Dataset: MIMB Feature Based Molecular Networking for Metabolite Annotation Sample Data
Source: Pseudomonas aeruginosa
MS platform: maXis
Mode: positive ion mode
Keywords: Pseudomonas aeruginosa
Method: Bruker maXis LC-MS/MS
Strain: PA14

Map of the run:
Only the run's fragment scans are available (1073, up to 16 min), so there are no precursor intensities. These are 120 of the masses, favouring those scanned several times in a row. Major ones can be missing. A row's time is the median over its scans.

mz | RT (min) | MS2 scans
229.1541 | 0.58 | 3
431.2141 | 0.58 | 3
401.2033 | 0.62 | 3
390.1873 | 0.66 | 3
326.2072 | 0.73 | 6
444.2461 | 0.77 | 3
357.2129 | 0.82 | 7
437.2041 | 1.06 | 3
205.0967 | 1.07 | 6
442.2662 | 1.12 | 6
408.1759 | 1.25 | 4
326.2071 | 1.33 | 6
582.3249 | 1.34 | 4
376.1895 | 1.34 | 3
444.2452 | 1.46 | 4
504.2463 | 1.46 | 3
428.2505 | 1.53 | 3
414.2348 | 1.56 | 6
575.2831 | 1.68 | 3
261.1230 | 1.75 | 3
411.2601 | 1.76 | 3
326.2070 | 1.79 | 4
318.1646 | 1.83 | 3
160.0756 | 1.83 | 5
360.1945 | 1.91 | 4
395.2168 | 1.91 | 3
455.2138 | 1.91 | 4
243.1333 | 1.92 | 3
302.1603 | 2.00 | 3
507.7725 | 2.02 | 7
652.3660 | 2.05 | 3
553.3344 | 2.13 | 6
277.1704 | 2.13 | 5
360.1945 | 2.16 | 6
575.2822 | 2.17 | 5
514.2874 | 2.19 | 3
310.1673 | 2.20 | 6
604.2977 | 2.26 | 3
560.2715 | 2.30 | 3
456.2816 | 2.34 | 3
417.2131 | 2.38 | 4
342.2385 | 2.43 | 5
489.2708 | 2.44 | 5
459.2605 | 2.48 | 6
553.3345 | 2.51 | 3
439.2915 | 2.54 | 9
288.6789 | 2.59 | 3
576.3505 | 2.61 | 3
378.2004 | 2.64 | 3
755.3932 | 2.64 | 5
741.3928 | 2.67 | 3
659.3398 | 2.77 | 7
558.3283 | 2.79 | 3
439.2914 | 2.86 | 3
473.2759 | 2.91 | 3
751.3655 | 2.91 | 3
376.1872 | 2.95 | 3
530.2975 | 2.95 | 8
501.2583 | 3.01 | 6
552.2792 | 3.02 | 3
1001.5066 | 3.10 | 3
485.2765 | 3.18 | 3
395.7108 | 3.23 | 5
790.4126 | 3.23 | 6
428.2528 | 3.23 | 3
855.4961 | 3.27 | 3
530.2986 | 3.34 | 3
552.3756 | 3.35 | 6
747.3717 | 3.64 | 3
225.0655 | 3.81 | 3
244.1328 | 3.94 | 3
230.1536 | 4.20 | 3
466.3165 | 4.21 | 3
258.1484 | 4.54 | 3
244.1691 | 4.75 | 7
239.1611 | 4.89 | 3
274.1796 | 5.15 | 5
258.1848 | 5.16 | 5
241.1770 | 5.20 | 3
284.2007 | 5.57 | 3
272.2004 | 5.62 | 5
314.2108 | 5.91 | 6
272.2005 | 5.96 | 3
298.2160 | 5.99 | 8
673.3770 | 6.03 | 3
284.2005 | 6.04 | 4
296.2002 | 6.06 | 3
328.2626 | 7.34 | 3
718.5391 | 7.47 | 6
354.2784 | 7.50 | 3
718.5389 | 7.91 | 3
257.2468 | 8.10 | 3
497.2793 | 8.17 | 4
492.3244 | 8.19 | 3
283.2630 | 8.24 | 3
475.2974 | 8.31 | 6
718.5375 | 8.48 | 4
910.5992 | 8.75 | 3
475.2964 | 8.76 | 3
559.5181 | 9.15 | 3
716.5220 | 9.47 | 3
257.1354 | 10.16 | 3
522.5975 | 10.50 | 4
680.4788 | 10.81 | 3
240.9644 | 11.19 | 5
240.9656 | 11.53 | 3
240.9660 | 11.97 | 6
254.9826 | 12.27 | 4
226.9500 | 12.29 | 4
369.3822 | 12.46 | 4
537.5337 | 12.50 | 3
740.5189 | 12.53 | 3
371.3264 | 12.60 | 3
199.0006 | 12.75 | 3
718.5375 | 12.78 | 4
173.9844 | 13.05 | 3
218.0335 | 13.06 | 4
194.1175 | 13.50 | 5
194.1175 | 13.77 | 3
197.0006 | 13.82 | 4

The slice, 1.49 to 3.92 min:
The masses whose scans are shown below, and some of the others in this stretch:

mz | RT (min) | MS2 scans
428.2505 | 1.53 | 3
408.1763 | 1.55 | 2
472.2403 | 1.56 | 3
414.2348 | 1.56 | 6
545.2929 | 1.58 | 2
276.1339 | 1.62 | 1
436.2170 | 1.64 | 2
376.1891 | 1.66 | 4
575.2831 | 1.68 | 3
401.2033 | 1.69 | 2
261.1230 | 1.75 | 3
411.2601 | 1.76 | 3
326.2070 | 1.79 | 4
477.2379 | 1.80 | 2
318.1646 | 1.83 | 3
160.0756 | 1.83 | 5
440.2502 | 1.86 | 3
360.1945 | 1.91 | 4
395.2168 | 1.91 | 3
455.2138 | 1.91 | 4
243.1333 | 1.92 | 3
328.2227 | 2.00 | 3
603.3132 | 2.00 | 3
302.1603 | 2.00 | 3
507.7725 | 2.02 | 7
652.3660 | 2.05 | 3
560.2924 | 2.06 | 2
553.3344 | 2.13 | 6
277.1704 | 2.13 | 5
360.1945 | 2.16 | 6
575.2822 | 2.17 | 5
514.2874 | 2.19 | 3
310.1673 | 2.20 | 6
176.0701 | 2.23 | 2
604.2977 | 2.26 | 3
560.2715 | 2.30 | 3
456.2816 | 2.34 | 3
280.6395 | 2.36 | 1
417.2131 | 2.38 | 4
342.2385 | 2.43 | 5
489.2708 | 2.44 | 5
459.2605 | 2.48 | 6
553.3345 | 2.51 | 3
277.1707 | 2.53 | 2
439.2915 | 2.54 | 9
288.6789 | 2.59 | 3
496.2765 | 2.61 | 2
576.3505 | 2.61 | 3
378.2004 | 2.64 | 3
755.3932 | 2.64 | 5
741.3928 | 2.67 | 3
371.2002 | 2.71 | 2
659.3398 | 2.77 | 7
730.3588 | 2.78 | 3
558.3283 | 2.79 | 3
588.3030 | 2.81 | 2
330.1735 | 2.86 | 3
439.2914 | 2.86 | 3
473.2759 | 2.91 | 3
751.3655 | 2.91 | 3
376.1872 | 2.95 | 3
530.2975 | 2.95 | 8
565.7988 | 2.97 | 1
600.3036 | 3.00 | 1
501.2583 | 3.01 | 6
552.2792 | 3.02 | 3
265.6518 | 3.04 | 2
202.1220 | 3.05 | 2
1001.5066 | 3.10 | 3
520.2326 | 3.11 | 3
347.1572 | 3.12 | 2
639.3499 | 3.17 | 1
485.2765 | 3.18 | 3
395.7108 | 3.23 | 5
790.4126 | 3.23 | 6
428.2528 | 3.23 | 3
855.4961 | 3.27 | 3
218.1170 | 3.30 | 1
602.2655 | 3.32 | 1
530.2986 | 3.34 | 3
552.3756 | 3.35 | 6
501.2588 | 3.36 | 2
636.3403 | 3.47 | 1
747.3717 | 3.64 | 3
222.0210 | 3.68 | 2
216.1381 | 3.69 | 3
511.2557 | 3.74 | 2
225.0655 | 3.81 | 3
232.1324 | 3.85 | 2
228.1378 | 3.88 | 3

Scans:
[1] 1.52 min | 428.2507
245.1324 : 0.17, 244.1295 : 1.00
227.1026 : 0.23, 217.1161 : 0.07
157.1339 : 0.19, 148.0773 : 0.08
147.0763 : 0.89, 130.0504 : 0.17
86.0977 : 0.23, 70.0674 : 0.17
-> Likely formula C19H33N5O6 ([M+H]+, ion C19H34N5O6+). (p = 0.95). Likely class: Polypeptides.
Candidates for C19H33N5O6 [M+H]+, with the chance of each:
- 8% CCC(C)C(NC(=O)C(C)N)C(=O)N1CCCC1C(=O)NC(CCC(N)=O)C(=O)O (in silico)
- 5% CC(C)CC(NC(=O)C(C)N)C(=O)N1CCCC1C(=O)NC(CCC(N)=O)C(=O)O (in silico)
- 87% not listed
Annotated peaks:
- 244.1295: C10H18N3O4+
- 227.1026: C10H15N2O4+
- 157.1339: C8H17N2O+
- 147.0763: C5H11N2O3+
- 130.0504: C5H8NO3+

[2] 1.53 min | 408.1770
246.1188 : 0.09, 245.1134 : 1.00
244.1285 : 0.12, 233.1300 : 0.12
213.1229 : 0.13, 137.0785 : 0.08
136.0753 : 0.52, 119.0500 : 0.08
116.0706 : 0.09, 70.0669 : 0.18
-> [M+H]+ of C19H25N3O7; a weak lead is Tyr-Pro-Glu, NC(Cc1ccc(O)cc1)C(=O)N1CCCC1C(=O)NC(CCC(=O)O)C(=O)O or something close to it. (p = 0.62).
Annotated peaks:
- 245.1134: C10H17N2O5+
- 244.1285: C10H18N3O4+
- 213.1229: C10H17N2O3+
- 136.0753: C8H10NO+
- 119.0500: C8H7O+
- 116.0706: C5H10NO2+

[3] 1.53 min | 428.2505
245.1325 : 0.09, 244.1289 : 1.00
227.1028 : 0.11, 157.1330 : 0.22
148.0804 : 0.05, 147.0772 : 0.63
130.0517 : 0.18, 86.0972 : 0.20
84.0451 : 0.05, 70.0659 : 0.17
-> Likely formula C19H33N5O6 ([M+H]+, ion C19H34N5O6+). (p = 0.96). Likely class: Polypeptides.
Candidates for C19H33N5O6 [M+H]+, with the chance of each:
- 10% CCC(C)C(NC(=O)C(C)N)C(=O)N1CCCC1C(=O)NC(CCC(N)=O)C(=O)O (in silico)
- 7% CC(C)CC(NC(=O)C(C)N)C(=O)N1CCCC1C(=O)NC(CCC(N)=O)C(=O)O (in silico)
- 83% not listed
Annotated peaks:
- 244.1289: C10H18N3O4+
- 227.1028: C10H15N2O4+
- 157.1330: C8H17N2O+
- 147.0772: C5H11N2O3+
- 130.0517: C8H6N2+•
- 86.0972: C5H12N+
- 84.0451: C4H6NO+
- 70.0659: C4H8N+

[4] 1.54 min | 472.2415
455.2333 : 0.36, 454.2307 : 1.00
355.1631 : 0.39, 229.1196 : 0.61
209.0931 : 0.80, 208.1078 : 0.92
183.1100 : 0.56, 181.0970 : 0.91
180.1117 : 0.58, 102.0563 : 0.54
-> Likely formula C20H33N5O8 ([M+H]+, ion C20H34N5O8+). (p = 0.96).
Candidates for C20H33N5O8 [M+H]+, with the chance of each:
- 12% CC(C)C(NC(=O)C(CCC(=O)O)NC(=O)C1CCCN1C(=O)C(N)CCC(N)=O)C(=O)O (in silico)
- 88% not listed
Annotated peaks:
- 454.2307: C20H32N5O7+
- 209.0931: C10H13N2O3+
- 208.1078: C10H14N3O2+
- 181.0970: C9H13N2O2+

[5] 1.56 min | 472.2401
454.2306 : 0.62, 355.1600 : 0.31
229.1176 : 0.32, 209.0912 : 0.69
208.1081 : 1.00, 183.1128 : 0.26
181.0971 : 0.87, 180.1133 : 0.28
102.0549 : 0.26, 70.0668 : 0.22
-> Likely formula C20H33N5O8 ([M+H]+, ion C20H34N5O8+). (p = 0.97).
Candidates for C20H33N5O8 [M+H]+, with the chance of each:
- 12% CC(C)C(NC(=O)C(CCC(=O)O)NC(=O)C1CCCN1C(=O)C(N)CCC(N)=O)C(=O)O (in silico)
- 88% not listed
Annotated peaks:
- 454.2306: C20H32N5O7+
- 355.1600: C15H23N4O6+
- 229.1176: C10H17N2O4+
- 209.0912: C10H13N2O3+
- 208.1081: C10H14N3O2+
- 183.1128: C9H15N2O2+
- 181.0971: C9H13N2O2+
- 180.1133: C9H14N3O+
- 102.0549: C4H8NO2+

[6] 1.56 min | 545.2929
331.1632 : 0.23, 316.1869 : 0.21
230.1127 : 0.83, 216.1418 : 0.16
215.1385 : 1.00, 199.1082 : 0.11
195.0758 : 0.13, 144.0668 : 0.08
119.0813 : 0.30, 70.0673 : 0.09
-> Likely formula C23H40N6O9 ([M+H]+, ion C23H41N6O9+). (p = 0.98). Likely class: Carboxylic acids and derivatives.
Candidates for C23H40N6O9 [M+H]+, with the chance of each:
- 22% CC(C)C(NC(=O)C1CCCN1C(=O)C(NC(=O)C(CCC(N)=O)NC(=O)C(N)C(C)O)C(C)O)C(=O)O (in silico)
- 78% not listed
Annotated peaks:
- 331.1632: C15H25NO7+•
- 316.1869: C14H26N3O5+
- 230.1127: C9H16N3O4+
- 215.1385: C10H19N2O3+
- 199.1082: C9H15N2O3+
- 195.0758: C9H11N2O3+
- 119.0813: C4H11N2O2+

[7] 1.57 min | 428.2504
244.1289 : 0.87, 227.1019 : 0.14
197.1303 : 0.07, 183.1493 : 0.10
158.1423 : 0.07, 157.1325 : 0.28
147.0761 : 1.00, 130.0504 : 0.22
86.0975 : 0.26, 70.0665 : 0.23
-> Likely formula C19H33N5O6 ([M+H]+, ion C19H34N5O6+). (p = 0.93). Likely class: Polypeptides.
Candidates for C19H33N5O6 [M+H]+, with the chance of each:
- 10% CCC(C)C(NC(=O)C(C)N)C(=O)N1CCCC1C(=O)NC(CCC(N)=O)C(=O)O (in silico)
- 7% CC(C)CC(NC(=O)C(C)N)C(=O)N1CCCC1C(=O)NC(CCC(N)=O)C(=O)O (in silico)
- 83% not listed
Annotated peaks:
- 244.1289: C10H18N3O4+
- 227.1019: C10H15N2O4+
- 183.1493: C10H19N2O+
- 147.0761: C5H11N2O3+
- 130.0504: C5H8NO3+

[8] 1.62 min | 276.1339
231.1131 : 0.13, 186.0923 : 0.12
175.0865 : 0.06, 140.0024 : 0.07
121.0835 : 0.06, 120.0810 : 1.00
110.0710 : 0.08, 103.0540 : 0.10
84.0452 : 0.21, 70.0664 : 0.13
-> Likely formula C14H17N3O3 ([M+H]+, ion C14H18N3O3+). (p = 0.84). Likely class: Carboxylic acids and derivatives.
Annotated peaks:
- 231.1131: C13H15N2O2+
- 186.0923: C12H12NO+
- 175.0865: C10H11N2O+
- 120.0810: C8H10N+
- 110.0710: C5H8N3+
- 103.0540: C8H7+
- 84.0452: C4H6NO+

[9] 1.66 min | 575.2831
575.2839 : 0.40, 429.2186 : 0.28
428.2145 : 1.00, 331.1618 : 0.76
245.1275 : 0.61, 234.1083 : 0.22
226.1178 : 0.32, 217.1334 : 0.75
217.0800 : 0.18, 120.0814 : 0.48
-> Likely NC(=O)CCC(NC(=O)C1CCCN1C(=O)C1CCCN1C(=O)C(N)Cc1ccccc1)C(=O)NC(CO)C(=O)O or a close isomer (C27H38N6O8, [M+H]+). (p = 0.75). Likely class: Polypeptides.
Annotated peaks:
- 575.2839: C27H39N6O8+ (precursor)
- 428.2145: C18H30N5O7+
- 331.1618: C13H23N4O6+
- 245.1275: C14H17N2O2+
- 234.1083: C8H16N3O5+
- 226.1178: C10H16N3O3+
- 217.1334: C13H17N2O+
- 217.0800: C6H11N5O4+•
- 120.0814: C8H10N+

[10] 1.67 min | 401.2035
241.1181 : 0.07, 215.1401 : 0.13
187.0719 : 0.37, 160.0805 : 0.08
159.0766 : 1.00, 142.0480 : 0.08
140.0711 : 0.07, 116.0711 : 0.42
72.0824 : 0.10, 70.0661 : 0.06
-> Likely formula C17H28N4O7 ([M+H]+, ion C17H29N4O7+). (p = 0.80).
Annotated peaks:
- 241.1181: C11H17N2O4+
- 187.0719: C7H11N2O4+
- 159.0766: C6H11N2O3+
- 140.0711: C7H10NO2+
- 116.0711: C5H10NO2+
- 70.0661: C4H8N+

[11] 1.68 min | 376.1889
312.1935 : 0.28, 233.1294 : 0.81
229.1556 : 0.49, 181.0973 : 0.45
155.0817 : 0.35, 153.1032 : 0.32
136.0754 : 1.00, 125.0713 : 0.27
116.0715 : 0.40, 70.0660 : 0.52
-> Likely formula C16H29N3O5S ([M+H]+, ion C16H30N3O5S+). A better scan would help confirm this. (p = 0.92).
Annotated peaks:
- 233.1294: C13H17N2O2+
- 229.1556: C11H21N2O3+
- 181.0973: C9H13N2O2+
- 155.0817: C7H11N2O2+
- 136.0754: C8H10NO+
- 125.0713: C6H9N2O+
- 116.0715: C5H10NO2+
- 70.0660: C4H8N+

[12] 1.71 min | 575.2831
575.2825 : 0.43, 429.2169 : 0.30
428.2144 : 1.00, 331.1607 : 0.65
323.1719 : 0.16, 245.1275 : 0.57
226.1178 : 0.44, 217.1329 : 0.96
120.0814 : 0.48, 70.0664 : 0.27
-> Likely NC(=O)CCC(NC(=O)C1CCCN1C(=O)C1CCCN1C(=O)C(N)Cc1ccccc1)C(=O)NC(CO)C(=O)O or a close isomer (C27H38N6O8, [M+H]+). (p = 0.75). Likely class: Polypeptides.
Annotated peaks:
- 575.2825: C27H39N6O8+ (precursor)
- 428.2144: C18H30N5O7+
- 331.1607: C13H23N4O6+
- 323.1719: C15H23N4O4+
- 245.1275: C14H17N2O2+
- 226.1178: C10H16N3O3+
- 217.1329: C13H17N2O+
- 120.0814: C8H10N+

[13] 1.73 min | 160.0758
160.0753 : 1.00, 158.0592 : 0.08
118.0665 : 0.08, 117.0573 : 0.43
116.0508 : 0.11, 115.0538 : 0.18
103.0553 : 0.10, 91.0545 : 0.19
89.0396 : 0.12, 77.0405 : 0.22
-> Ion formula C10H10NO+; adduct and structure open. A better scan would help confirm this.

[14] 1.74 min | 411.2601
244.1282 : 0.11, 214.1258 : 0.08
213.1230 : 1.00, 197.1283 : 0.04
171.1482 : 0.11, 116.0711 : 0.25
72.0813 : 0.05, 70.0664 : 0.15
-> Likely CC(C)C(N)C(=O)NC(C(=O)N1CCCC1C(=O)N1CCCC1C(=O)O)C(C)C or a close isomer (C20H34N4O5, [M+H]+). (p = 0.74). Likely class: Polypeptides.
Annotated peaks:
- 244.1282: C10H18N3O4+
- 213.1230: C10H17N2O3+
- 197.1283: C10H17N2O2+
- 171.1482: C9H19N2O+
- 116.0711: C5H10NO2+
- 72.0813: C4H10N+

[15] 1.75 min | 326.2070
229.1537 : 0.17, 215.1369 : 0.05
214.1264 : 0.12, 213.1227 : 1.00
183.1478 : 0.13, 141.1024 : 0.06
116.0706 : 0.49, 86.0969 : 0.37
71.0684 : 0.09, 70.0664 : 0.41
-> [M+H]+ of C16H27N3O4; a weak lead is Ile-Pro-Pro, CCC(C)C(N)C(=O)N1CCCC1C(=O)N1CCCC1C(=O)O or something close to it. (p = 0.52). Likely class: Polypeptides.
Candidates for C16H27N3O4 [M+H]+, with the chance of each:
- 34% Ile-Pro-Pro, CCC(C)C(N)C(=O)N1CCCC1C(=O)N1CCCC1C(=O)O
- 30% Leu-Pro-Pro, CC(C)CC(N)C(=O)N1CCCC1C(=O)N1CCCC1C(=O)O
- 36% not listed
Annotated peaks:
- 229.1537: C11H21N2O3+
- 213.1227: C10H17N2O3+
- 141.1024: C7H13N2O+
- 116.0706: C5H10NO2+
- 86.0969: C5H12N+

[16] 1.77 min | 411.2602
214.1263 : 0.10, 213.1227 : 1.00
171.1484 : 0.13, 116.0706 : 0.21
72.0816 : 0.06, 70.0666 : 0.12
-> Likely CC(C)C(N)C(=O)NC(C(=O)N1CCCC1C(=O)N1CCCC1C(=O)O)C(C)C or a close isomer (C20H34N4O5, [M+H]+). (p = 0.76). Likely class: Polypeptides.
Annotated peaks:
- 213.1227: C10H17N2O3+
- 171.1484: C9H19N2O+
- 116.0706: C5H10NO2+
- 72.0816: C4H10N+

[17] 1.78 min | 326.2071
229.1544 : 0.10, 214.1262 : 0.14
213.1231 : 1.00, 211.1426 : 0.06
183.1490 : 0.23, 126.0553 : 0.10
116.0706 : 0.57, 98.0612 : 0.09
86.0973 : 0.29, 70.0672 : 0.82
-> [M+H]+ of C16H27N3O4; a weak lead is Ile-Pro-Pro, CCC(C)C(N)C(=O)N1CCCC1C(=O)N1CCCC1C(=O)O or something close to it. (p = 0.54). Likely class: Polypeptides.
Annotated peaks:
- 229.1544: C11H21N2O3+
- 213.1231: C10H17N2O3+
- 183.1490: C10H19N2O+
- 126.0553: C6H8NO2+
- 116.0706: C5H10NO2+
- 86.0973: C5H12N+

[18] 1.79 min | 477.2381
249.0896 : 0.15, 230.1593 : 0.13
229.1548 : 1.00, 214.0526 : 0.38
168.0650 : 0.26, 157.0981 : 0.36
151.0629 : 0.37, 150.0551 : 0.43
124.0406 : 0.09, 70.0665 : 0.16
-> Likely formula C20H36N4O7S ([M+H]+, ion C20H37N4O7S+). (p = 0.89). Likely class: Polypeptides.
Candidates for C20H36N4O7S [M+H]+, with the chance of each:
- 8% CCC(C)C(NC(=O)C1CCCN1C(=O)C(CCS(C)=O)NC(=O)C(N)C(C)O)C(=O)O (in silico)
- 3% CC(C)CC(NC(=O)C1CCCN1C(=O)C(CCS(C)=O)NC(=O)C(N)C(C)O)C(=O)O (in silico)
- 89% not listed
Annotated peaks:
- 229.1548: C11H21N2O3+
- 168.0650: C8H10NO3+
- 157.0981: C7H13N2O2+
- 151.0629: C8H9NO2+•
- 150.0551: C8H8NO2+

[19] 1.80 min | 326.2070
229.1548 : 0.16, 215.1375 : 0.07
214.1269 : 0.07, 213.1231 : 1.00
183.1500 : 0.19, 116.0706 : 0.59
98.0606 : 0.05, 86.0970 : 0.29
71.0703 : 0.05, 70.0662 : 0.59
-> [M+H]+ of C16H27N3O4; a weak lead is Ile-Pro-Pro, CCC(C)C(N)C(=O)N1CCCC1C(=O)N1CCCC1C(=O)O or something close to it. (p = 0.52). Likely class: Polypeptides.
Candidates for C16H27N3O4 [M+H]+, with the chance of each:
- 34% Ile-Pro-Pro, CCC(C)C(N)C(=O)N1CCCC1C(=O)N1CCCC1C(=O)O
- 30% Leu-Pro-Pro, CC(C)CC(N)C(=O)N1CCCC1C(=O)N1CCCC1C(=O)O
- 36% not listed
Annotated peaks:
- 229.1548: C11H21N2O3+
- 213.1231: C10H17N2O3+
- 183.1500: C10H19N2O+
- 116.0706: C5H10NO2+
- 98.0606: C5H8NO+
- 86.0970: C5H12N+

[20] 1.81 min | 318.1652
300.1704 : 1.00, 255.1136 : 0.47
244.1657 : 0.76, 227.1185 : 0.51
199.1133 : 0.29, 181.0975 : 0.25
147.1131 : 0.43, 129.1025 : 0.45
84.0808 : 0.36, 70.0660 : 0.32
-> Best ion formula, uncertain: C13H24N3O6+. This spectrum alone may not be enough to confirm it.

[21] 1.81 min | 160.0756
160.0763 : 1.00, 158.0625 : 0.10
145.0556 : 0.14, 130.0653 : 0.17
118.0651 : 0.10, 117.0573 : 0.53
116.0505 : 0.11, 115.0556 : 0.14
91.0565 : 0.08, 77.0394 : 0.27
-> Likely formula C10H9NO ([M+H]+, ion C10H10NO+). A better scan would help confirm this. (p = 0.93).
Annotated peaks:
- 160.0763: C10H10NO+ (precursor)
- 130.0653: C9H8N+
- 118.0651: C8H8N+
- 117.0573: C8H7N+•
- 77.0394: C6H5+

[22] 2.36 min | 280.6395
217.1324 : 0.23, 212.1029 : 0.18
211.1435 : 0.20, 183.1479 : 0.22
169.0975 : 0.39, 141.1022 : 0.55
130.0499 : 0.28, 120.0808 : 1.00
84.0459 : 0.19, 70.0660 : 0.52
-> Unknown.

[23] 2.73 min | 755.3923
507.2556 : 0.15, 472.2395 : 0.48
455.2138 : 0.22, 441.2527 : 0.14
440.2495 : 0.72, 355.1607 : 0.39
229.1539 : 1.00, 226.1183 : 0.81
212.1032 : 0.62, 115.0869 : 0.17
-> Likely formula C33H54N8O12 ([M+H]+, ion C33H55N8O12+). (p = 0.78).
Annotated peaks:
- 229.1539: C11H21N2O3+
- 226.1183: C10H16N3O3+
- 212.1032: C9H14N3O3+
- 115.0869: C5H11N2O+

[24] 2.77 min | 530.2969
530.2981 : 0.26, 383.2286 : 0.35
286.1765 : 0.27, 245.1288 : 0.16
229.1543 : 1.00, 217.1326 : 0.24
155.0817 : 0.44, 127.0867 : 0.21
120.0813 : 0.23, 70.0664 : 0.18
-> Likely formula C27H39N5O6 ([M+H]+, ion C27H40N5O6+). (p = 1.00). Likely class: Polypeptides.
Annotated peaks:
- 530.2981: C27H40N5O6+ (precursor)
- 383.2286: C18H31N4O5+
- 286.1765: C13H24N3O4+
- 245.1288: C14H17N2O2+
- 229.1543: C11H21N2O3+
- 217.1326: C13H17N2O+
- 155.0817: C7H11N2O2+
- 127.0867: C6H11N2O+
- 120.0813: C8H10N+

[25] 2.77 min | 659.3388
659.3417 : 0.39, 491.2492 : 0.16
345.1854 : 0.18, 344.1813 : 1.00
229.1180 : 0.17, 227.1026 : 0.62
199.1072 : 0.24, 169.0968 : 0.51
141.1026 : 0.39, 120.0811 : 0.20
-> Likely formula C32H46N6O9 ([M+H]+, ion C32H47N6O9+). (p = 0.95). Likely class: Carboxylic acids and derivatives.
Candidates for C32H46N6O9 [M+H]+, with the chance of each:
- 24% CC(N)C(=O)N1CCCC1C(=O)NC(Cc1ccccc1)C(=O)N1CCCC1C(=O)NC(CCC(=O)O)C(=O)NC(C(=O)O)C(C)C (in silico)
- 76% not listed
Annotated peaks:
- 659.3417: C32H47N6O9+ (precursor)
- 491.2492: C24H35N4O7+
- 344.1813: C15H26N3O6+
- 229.1180: C10H17N2O4+
- 227.1026: C10H15N2O4+
- 199.1072: C9H15N2O3+
- 169.0968: C8H13N2O2+
- 141.1026: C7H13N2O+
- 120.0811: C8H10N+

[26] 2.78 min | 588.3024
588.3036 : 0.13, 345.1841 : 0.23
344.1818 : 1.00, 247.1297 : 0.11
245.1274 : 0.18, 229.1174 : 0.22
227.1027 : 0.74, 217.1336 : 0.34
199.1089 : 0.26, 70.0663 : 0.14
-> Likely formula C29H41N5O8 ([M+H]+, ion C29H42N5O8+). (p = 0.99). Likely class: Polypeptides.
Candidates for C29H41N5O8 [M+H]+, with the chance of each:
- 18% CC(C)C(NC(=O)C(CCC(=O)O)NC(=O)C1CCCN1C(=O)C(Cc1ccccc1)NC(=O)C1CCCN1)C(=O)O (in silico)
- 3% CC(C)C(NC(=O)C(CCC(=O)O)NC(=O)C1CCCN1C(=O)C1CCCN1C(=O)C(N)Cc1ccccc1)C(=O)O (in silico)
- 79% not listed
Annotated peaks:
- 588.3036: C29H42N5O8+ (precursor)
- 344.1818: C15H26N3O6+
- 247.1297: C10H19N2O5+
- 229.1174: C10H17N2O4+
- 227.1027: C10H15N2O4+
- 217.1336: C13H17N2O+

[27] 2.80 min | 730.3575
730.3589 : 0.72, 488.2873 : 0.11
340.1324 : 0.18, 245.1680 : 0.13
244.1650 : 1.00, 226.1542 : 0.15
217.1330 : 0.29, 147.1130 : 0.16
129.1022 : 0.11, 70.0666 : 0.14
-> Likely formula C35H51N7O8S ([M+H]+, ion C35H52N7O8S+). (p = 0.99). Likely class: Carboxylic acids and derivatives.
Annotated peaks:
- 730.3589: C35H52N7O8S+ (precursor)
- 244.1650: C11H22N3O3+
- 226.1542: C11H20N3O2+
- 217.1330: C13H17N2O+
- 147.1130: C6H15N2O2+
- 129.1022: C6H13N2O+

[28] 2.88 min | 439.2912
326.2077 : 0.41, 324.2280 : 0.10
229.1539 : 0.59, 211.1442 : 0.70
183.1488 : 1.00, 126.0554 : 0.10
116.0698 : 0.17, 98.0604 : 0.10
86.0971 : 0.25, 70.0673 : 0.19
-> Likely formula C22H38N4O5 ([M+H]+, ion C22H39N4O5+). (p = 0.96). Likely class: Polypeptides.
Candidates for C22H38N4O5 [M+H]+, with the chance of each:
- 7% CC(C)CC(N)C(=O)N1CCCC1C(=O)NC(CC(C)C)C(=O)N1CCCC1C(=O)O (in silico)
- 4% CCC(C)C(N)C(=O)N1CCCC1C(=O)NC(CC(C)C)C(=O)N1CCCC1C(=O)O (in silico)
- 3% CCC(C)C(NC(=O)C1CCCN1C(=O)C(N)CC(C)C)C(=O)N1CCCC1C(=O)O (in silico)
- 86% not listed
Annotated peaks:
- 326.2077: C16H28N3O4+
- 324.2280: C17H30N3O3+
- 229.1539: C11H21N2O3+
- 211.1442: C11H19N2O2+
- 183.1488: C10H19N2O+
- 126.0554: C6H8NO2+
- 116.0698: C5H10NO2+
- 98.0604: C5H8NO+
- 86.0971: C5H12N+

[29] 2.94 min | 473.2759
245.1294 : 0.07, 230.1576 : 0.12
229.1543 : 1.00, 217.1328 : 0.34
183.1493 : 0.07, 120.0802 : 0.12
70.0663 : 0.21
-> Likely formula C25H36N4O5 ([M+H]+, ion C25H37N4O5+). (p = 0.99). Likely class: Polypeptides.
Candidates for C25H36N4O5 [M+H]+, with the chance of each:
- 19% CCC(C)C(NC(=O)C1CCCN1C(=O)C(Cc1ccccc1)NC(=O)C1CCCN1)C(=O)O (in silico)
- 3% CC(C)CC(NC(=O)C1CCCN1C(=O)C(Cc1ccccc1)NC(=O)C1CCCN1)C(=O)O (in silico)
- 78% not listed
Annotated peaks:
- 245.1294: C14H17N2O2+
- 229.1543: C11H21N2O3+
- 217.1328: C13H17N2O+
- 183.1493: C10H19N2O+
- 120.0802: C8H10N+

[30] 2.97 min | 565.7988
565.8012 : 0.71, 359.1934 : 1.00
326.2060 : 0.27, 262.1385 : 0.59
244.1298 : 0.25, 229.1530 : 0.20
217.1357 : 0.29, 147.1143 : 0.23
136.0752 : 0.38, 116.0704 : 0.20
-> By mass alone: 116.0704 C5H10NO2+.

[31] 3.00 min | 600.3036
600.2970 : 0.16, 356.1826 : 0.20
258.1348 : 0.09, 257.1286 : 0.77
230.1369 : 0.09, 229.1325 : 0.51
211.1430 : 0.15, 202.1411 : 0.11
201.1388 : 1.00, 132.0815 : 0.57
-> By mass alone: 132.0815 C9H10N+.

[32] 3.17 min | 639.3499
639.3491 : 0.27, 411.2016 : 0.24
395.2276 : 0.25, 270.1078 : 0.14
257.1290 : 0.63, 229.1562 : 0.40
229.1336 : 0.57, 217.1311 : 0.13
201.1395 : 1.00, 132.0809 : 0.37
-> Likely formula C33H46N6O7 ([M+H]+, ion C33H47N6O7+). (p = 0.76).
Annotated peaks:
- 639.3491: C33H47N6O7+ (precursor)
- 411.2016: C22H27N4O4+
- 395.2276: C19H31N4O5+
- 270.1078: C11H16N3O5+
- 257.1290: C15H17N2O2+
- 229.1336: C14H17N2O+
- 201.1395: C13H17N2+
- 132.0809: C9H10N+

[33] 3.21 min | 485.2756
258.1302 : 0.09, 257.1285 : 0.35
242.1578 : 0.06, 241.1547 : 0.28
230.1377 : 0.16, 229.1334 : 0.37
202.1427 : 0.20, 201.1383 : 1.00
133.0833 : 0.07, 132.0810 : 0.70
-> Likely formula C26H36N4O5 ([M+H]+, ion C26H37N4O5+). (p = 0.92). Likely class: Carboxylic acids and derivatives.
Annotated peaks:
- 257.1285: C15H17N2O2+
- 241.1547: C12H21N2O3+
- 229.1334: C14H17N2O+
- 201.1383: C13H17N2+
- 132.0810: C9H10N+

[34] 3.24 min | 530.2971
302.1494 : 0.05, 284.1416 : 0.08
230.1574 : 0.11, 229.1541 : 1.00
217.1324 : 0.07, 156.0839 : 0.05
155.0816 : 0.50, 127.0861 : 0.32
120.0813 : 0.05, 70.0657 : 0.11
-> Likely formula C27H39N5O6 ([M+H]+, ion C27H40N5O6+). (p = 0.99). Likely class: Polypeptides.
Candidates for C27H39N5O6 [M+H]+, with the chance of each:
- 49% CCC(C)C(NC(=O)C1CCCN1C(=O)C(Cc1ccccc1)NC(=O)C1CCCN1C(=O)CN)C(=O)O
- 21% CC(C)CC(NC(=O)C1CCCN1C(=O)C(Cc1ccccc1)NC(=O)C1CCCN1C(=O)CN)C(=O)O
- 30% not listed
Annotated peaks:
- 302.1494: C16H20N3O3+
- 229.1541: C11H21N2O3+
- 155.0816: C7H11N2O2+
- 127.0861: C6H11N2O+
- 120.0813: C8H10N+
- 70.0657: C4H8N+

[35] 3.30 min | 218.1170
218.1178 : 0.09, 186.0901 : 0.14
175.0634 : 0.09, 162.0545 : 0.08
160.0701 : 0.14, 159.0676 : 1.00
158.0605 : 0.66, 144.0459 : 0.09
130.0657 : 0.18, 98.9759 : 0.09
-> Likely formula C13H15NO2 ([M+H]+, ion C13H16NO2+). (p = 0.93). Likely class: Quinolines and derivatives.
Candidates for C13H15NO2 [M+H]+, with the chance of each:
- 15% 2-butyl-1-hydroxyquinolin-4-one, CCCCc1cc(=O)c2ccccc2n1O
- 6% CC(C)Cc1cc(=O)c2ccccc2n1O (in silico)
- 79% not listed
Annotated peaks:
- 218.1178: C13H16NO2+ (precursor)
- 162.0545: C9H8NO2+
- 159.0676: C10H9NO+•
- 158.0605: C10H8NO+
- 130.0657: C9H8N+

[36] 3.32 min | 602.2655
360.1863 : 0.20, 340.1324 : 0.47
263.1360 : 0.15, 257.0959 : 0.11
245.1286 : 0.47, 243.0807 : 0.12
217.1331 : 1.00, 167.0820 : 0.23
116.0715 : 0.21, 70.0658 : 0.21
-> Likely formula C29H39N5O7S ([M+H]+, ion C29H40N5O7S+). (p = 0.94).
Candidates for C29H39N5O7S [M+H]+, with the chance of each:
- 22% CSCCC(NC(=O)C1CCC(=O)N1)C(=O)N1CCCC1C(=O)NC(Cc1ccccc1)C(=O)N1CCCC1C(=O)O (in silico)
- 78% not listed
Annotated peaks:
- 340.1324: C15H22N3O4S+
- 263.1360: C9H19N4O5+
- 245.1286: C14H17N2O2+
- 217.1331: C13H17N2O+
- 167.0820: C8H11N2O2+
- 116.0715: C5H10NO2+
- 70.0658: C4H8N+

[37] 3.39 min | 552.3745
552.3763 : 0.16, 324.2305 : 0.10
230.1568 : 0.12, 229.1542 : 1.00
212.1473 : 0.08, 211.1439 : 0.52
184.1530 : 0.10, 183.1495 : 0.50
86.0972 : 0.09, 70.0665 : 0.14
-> Likely formula C28H49N5O6 ([M+H]+, ion C28H50N5O6+). (p = 0.91). Likely class: Carboxylic acids and derivatives.
Candidates for C28H49N5O6 [M+H]+, with the chance of each:
- 23% CC(C)CC(N)C(=O)N1CCCC1C(=O)NC(CC(C)C)C(=O)N1CCCC1C(=O)NC(CC(C)C)C(=O)O
- 8% CCC(C)C(N)C(=O)N1CCCC1C(=O)NC(C(=O)N1CCCC1C(=O)NC(C(=O)O)C(C)CC)C(C)CC (in silico)
- 69% not listed
Annotated peaks:
- 552.3763: C28H50N5O6+ (precursor)
- 229.1542: C11H21N2O3+
- 211.1439: C11H19N2O2+
- 183.1495: C10H19N2O+
- 86.0972: C5H12N+

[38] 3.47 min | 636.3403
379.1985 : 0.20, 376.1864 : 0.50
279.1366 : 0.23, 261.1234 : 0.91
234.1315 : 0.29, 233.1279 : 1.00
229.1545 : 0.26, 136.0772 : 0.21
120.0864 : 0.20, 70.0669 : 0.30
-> Likely formula C34H45N5O7 ([M+H]+, ion C34H46N5O7+). (p = 0.92).
Candidates for C34H45N5O7 [M+H]+, with the chance of each:
- 6% CCC(C)C(NC(=O)C(N)Cc1ccccc1)C(=O)N1CCCC1C(=O)NC(Cc1ccc(O)cc1)C(=O)N1CCCC1C(=O)O (in silico)
- 4% CC(C)CC(NC(=O)C(N)Cc1ccccc1)C(=O)N1CCCC1C(=O)NC(Cc1ccc(O)cc1)C(=O)N1CCCC1C(=O)O (in silico)
- 90% not listed
Annotated peaks:
- 379.1985: C18H27N4O5+
- 376.1864: C19H26N3O5+
- 261.1234: C14H17N2O3+
- 233.1279: C13H17N2O2+
- 229.1545: C11H21N2O3+

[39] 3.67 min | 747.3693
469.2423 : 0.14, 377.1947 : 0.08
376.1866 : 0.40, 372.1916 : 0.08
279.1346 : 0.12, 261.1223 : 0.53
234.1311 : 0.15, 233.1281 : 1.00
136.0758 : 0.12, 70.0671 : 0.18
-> Likely formula C39H50N6O9 ([M+H]+, ion C39H51N6O9+). (p = 0.94). Likely class: Polypeptides.
Candidates for C39H50N6O9 [M+H]+, with the chance of each:
- 18% CC(C)CC(NC(=O)C(Cc1ccccc1)NC(=O)C1CCC(=O)N1)C(=O)N1CCCC1C(=O)NC(Cc1ccc(O)cc1)C(=O)N1CCCC1C(=O)O (in silico)
- 82% not listed
Annotated peaks:
- 376.1866: C19H26N3O5+
- 372.1916: C20H26N3O4+
- 233.1281: C13H17N2O2+
- 136.0758: C8H10NO+

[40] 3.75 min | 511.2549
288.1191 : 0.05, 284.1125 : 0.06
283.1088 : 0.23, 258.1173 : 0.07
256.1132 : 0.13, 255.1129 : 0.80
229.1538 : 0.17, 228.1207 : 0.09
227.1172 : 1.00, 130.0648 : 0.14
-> Likely formula C27H34N4O6 ([M+H]+, ion C27H35N4O6+). (p = 0.92).
Annotated peaks:
- 288.1191: C11H18N3O6+
- 283.1088: C16H15N2O3+
- 256.1132: C19H14N+
- 255.1129: C15H15N2O2+
- 229.1538: C11H21N2O3+
- 227.1172: C14H15N2O+
- 130.0648: C9H8N+

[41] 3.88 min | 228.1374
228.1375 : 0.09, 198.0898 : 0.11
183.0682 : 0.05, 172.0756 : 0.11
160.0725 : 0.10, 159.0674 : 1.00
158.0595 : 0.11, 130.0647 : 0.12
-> Likely formula C15H17NO ([M+H]+, ion C15H18NO+). (p = 0.97). Likely class: Quinolines and derivatives.
Candidates for C15H17NO [M+H]+, with the chance of each:
- 18% 2-[(E)-3-methylpent-2-enyl]-1H-quinolin-4-one, CCC(C)=CCc1cc(=O)c2ccccc2[nH]1
- 7% CCCC=CCc1cc(=O)c2ccccc2[nH]1 (in silico)
- 75% not listed
Annotated peaks:
- 228.1375: C15H18NO+ (precursor)
- 172.0756: C11H10NO+
- 159.0674: C10H9NO+•
- 158.0595: C10H8NO+
- 130.0647: C9H8N+

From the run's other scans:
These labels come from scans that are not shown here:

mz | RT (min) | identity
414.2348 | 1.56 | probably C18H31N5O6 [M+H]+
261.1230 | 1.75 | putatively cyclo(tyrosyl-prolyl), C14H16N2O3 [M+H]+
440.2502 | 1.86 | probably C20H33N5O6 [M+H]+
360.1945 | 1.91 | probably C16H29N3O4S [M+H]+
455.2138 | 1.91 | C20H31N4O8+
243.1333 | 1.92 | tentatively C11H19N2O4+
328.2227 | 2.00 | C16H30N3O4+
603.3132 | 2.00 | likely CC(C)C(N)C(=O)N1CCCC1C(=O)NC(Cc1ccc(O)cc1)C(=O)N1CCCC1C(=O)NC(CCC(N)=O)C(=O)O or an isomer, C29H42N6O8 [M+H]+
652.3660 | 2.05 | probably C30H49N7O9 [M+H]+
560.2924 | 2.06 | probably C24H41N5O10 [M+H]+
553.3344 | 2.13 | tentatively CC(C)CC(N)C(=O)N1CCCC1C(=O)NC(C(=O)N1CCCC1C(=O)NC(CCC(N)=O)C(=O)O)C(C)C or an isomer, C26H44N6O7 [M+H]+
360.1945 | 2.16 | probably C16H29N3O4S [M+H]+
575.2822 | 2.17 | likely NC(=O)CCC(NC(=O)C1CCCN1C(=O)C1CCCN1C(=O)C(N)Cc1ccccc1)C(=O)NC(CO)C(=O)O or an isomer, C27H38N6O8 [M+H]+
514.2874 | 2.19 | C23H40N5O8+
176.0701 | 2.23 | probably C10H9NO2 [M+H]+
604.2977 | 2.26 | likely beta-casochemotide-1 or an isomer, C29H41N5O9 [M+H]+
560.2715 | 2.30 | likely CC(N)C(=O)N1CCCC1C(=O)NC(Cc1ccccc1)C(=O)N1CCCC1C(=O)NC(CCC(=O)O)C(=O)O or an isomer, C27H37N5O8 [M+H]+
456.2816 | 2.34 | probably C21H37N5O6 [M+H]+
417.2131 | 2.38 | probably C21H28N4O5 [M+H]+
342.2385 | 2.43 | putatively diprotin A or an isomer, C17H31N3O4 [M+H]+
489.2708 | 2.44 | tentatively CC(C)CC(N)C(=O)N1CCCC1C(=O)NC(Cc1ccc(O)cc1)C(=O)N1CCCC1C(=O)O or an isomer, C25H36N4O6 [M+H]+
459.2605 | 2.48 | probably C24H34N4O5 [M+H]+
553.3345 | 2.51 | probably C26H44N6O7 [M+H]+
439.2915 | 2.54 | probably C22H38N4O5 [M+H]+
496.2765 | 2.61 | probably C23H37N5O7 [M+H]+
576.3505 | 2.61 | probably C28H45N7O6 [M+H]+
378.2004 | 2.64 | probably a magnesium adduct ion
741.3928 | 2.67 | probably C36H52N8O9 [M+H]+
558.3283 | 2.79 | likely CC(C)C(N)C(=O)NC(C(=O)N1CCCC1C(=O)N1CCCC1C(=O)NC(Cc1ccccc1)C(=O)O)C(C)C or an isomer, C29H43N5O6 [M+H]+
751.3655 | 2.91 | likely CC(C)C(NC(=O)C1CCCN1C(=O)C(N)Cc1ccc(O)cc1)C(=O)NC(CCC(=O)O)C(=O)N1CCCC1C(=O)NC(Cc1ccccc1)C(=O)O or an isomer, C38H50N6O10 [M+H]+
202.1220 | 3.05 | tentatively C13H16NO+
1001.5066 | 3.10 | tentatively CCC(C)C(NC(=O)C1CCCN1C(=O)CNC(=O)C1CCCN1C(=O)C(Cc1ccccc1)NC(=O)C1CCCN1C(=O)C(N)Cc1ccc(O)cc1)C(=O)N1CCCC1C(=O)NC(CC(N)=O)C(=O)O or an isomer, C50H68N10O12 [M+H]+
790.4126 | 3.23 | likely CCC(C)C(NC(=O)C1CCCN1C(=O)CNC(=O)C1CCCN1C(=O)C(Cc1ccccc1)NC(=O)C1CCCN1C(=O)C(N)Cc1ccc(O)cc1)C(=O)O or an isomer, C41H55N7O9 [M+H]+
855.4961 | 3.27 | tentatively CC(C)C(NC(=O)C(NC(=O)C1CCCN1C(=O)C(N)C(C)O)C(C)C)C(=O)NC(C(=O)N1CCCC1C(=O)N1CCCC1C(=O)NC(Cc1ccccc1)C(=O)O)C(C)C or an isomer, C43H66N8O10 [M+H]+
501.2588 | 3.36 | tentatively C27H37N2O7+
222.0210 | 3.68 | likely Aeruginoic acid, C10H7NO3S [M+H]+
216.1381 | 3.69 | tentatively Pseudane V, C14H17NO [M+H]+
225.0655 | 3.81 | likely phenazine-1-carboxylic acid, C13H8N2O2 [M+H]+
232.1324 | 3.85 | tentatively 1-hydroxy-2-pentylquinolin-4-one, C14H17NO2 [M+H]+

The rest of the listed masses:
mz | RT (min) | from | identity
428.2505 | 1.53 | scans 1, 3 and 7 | probably C19H33N5O6 [M+H]+
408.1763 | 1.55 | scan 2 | tentatively Tyr-Pro-Glu or an isomer, C19H25N3O7 [M+H]+
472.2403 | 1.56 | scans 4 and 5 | probably C20H33N5O8 [M+H]+
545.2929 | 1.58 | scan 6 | probably C23H40N6O9 [M+H]+
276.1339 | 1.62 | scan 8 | probably C14H17N3O3 [M+H]+
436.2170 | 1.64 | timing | probably [M+Na]+ of the molecule that gives 414.2348 (C18H31N5O6)
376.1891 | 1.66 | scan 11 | probably C16H29N3O5S [M+H]+
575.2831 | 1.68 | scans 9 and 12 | likely NC(=O)CCC(NC(=O)C1CCCN1C(=O)C1CCCN1C(=O)C(N)Cc1ccccc1)C(=O)NC(CO)C(=O)O or an isomer, C27H38N6O8 [M+H]+
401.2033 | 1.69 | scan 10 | probably C17H28N4O7 [M+H]+
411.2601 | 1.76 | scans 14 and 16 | likely CC(C)C(N)C(=O)NC(C(=O)N1CCCC1C(=O)N1CCCC1C(=O)O)C(C)C or an isomer, C20H34N4O5 [M+H]+
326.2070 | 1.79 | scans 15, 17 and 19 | tentatively Ile-Pro-Pro or an isomer, C16H27N3O4 [M+H]+
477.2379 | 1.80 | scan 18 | probably C20H36N4O7S [M+H]+
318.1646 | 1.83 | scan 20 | tentatively C13H24N3O6+
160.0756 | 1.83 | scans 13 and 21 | probably C10H9NO [M+H]+
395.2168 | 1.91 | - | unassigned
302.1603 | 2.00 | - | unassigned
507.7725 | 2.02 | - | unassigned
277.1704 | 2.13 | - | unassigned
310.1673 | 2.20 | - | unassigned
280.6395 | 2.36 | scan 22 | unassigned
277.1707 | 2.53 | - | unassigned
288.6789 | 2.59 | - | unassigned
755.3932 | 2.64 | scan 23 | probably C33H54N8O12 [M+H]+
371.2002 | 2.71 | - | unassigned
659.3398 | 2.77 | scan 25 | probably C32H46N6O9 [M+H]+
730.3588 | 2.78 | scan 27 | probably C35H51N7O8S [M+H]+
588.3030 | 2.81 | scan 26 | probably C29H41N5O8 [M+H]+
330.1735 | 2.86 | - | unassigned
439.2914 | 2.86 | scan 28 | probably C22H38N4O5 [M+H]+
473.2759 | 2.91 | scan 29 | probably C25H36N4O5 [M+H]+
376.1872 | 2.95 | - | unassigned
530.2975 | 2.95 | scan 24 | probably C27H39N5O6 [M+H]+
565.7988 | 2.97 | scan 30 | unassigned
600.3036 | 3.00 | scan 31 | unassigned
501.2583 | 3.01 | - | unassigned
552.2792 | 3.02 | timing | probably [M+Na]+ of the molecule that gives 530.2975 (C27H39N5O6)
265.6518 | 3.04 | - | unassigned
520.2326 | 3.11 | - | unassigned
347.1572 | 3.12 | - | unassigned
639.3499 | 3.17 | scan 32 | probably C33H46N6O7 [M+H]+
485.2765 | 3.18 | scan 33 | probably C26H36N4O5 [M+H]+
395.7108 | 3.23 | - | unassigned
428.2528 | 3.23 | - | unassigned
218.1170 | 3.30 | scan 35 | probably C13H15NO2 [M+H]+
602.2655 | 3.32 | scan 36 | probably C29H39N5O7S [M+H]+
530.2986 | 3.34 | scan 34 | probably C27H39N5O6 [M+H]+
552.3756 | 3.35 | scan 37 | probably C28H49N5O6 [M+H]+
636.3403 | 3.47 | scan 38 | probably C34H45N5O7 [M+H]+
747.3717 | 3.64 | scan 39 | probably C39H50N6O9 [M+H]+
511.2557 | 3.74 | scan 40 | probably C27H34N4O6 [M+H]+
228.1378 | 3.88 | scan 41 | probably C15H17NO [M+H]+

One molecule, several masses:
- At 1.56 min, 2 masses probably come from one molecule, C18H31N5O6: 414.2348 [M+H]+ and 436.2170 [M+Na]+.
- At 2.95 min, 2 masses probably come from one molecule, C27H39N5O6: 530.2975 [M+H]+ and 552.2792 [M+Na]+.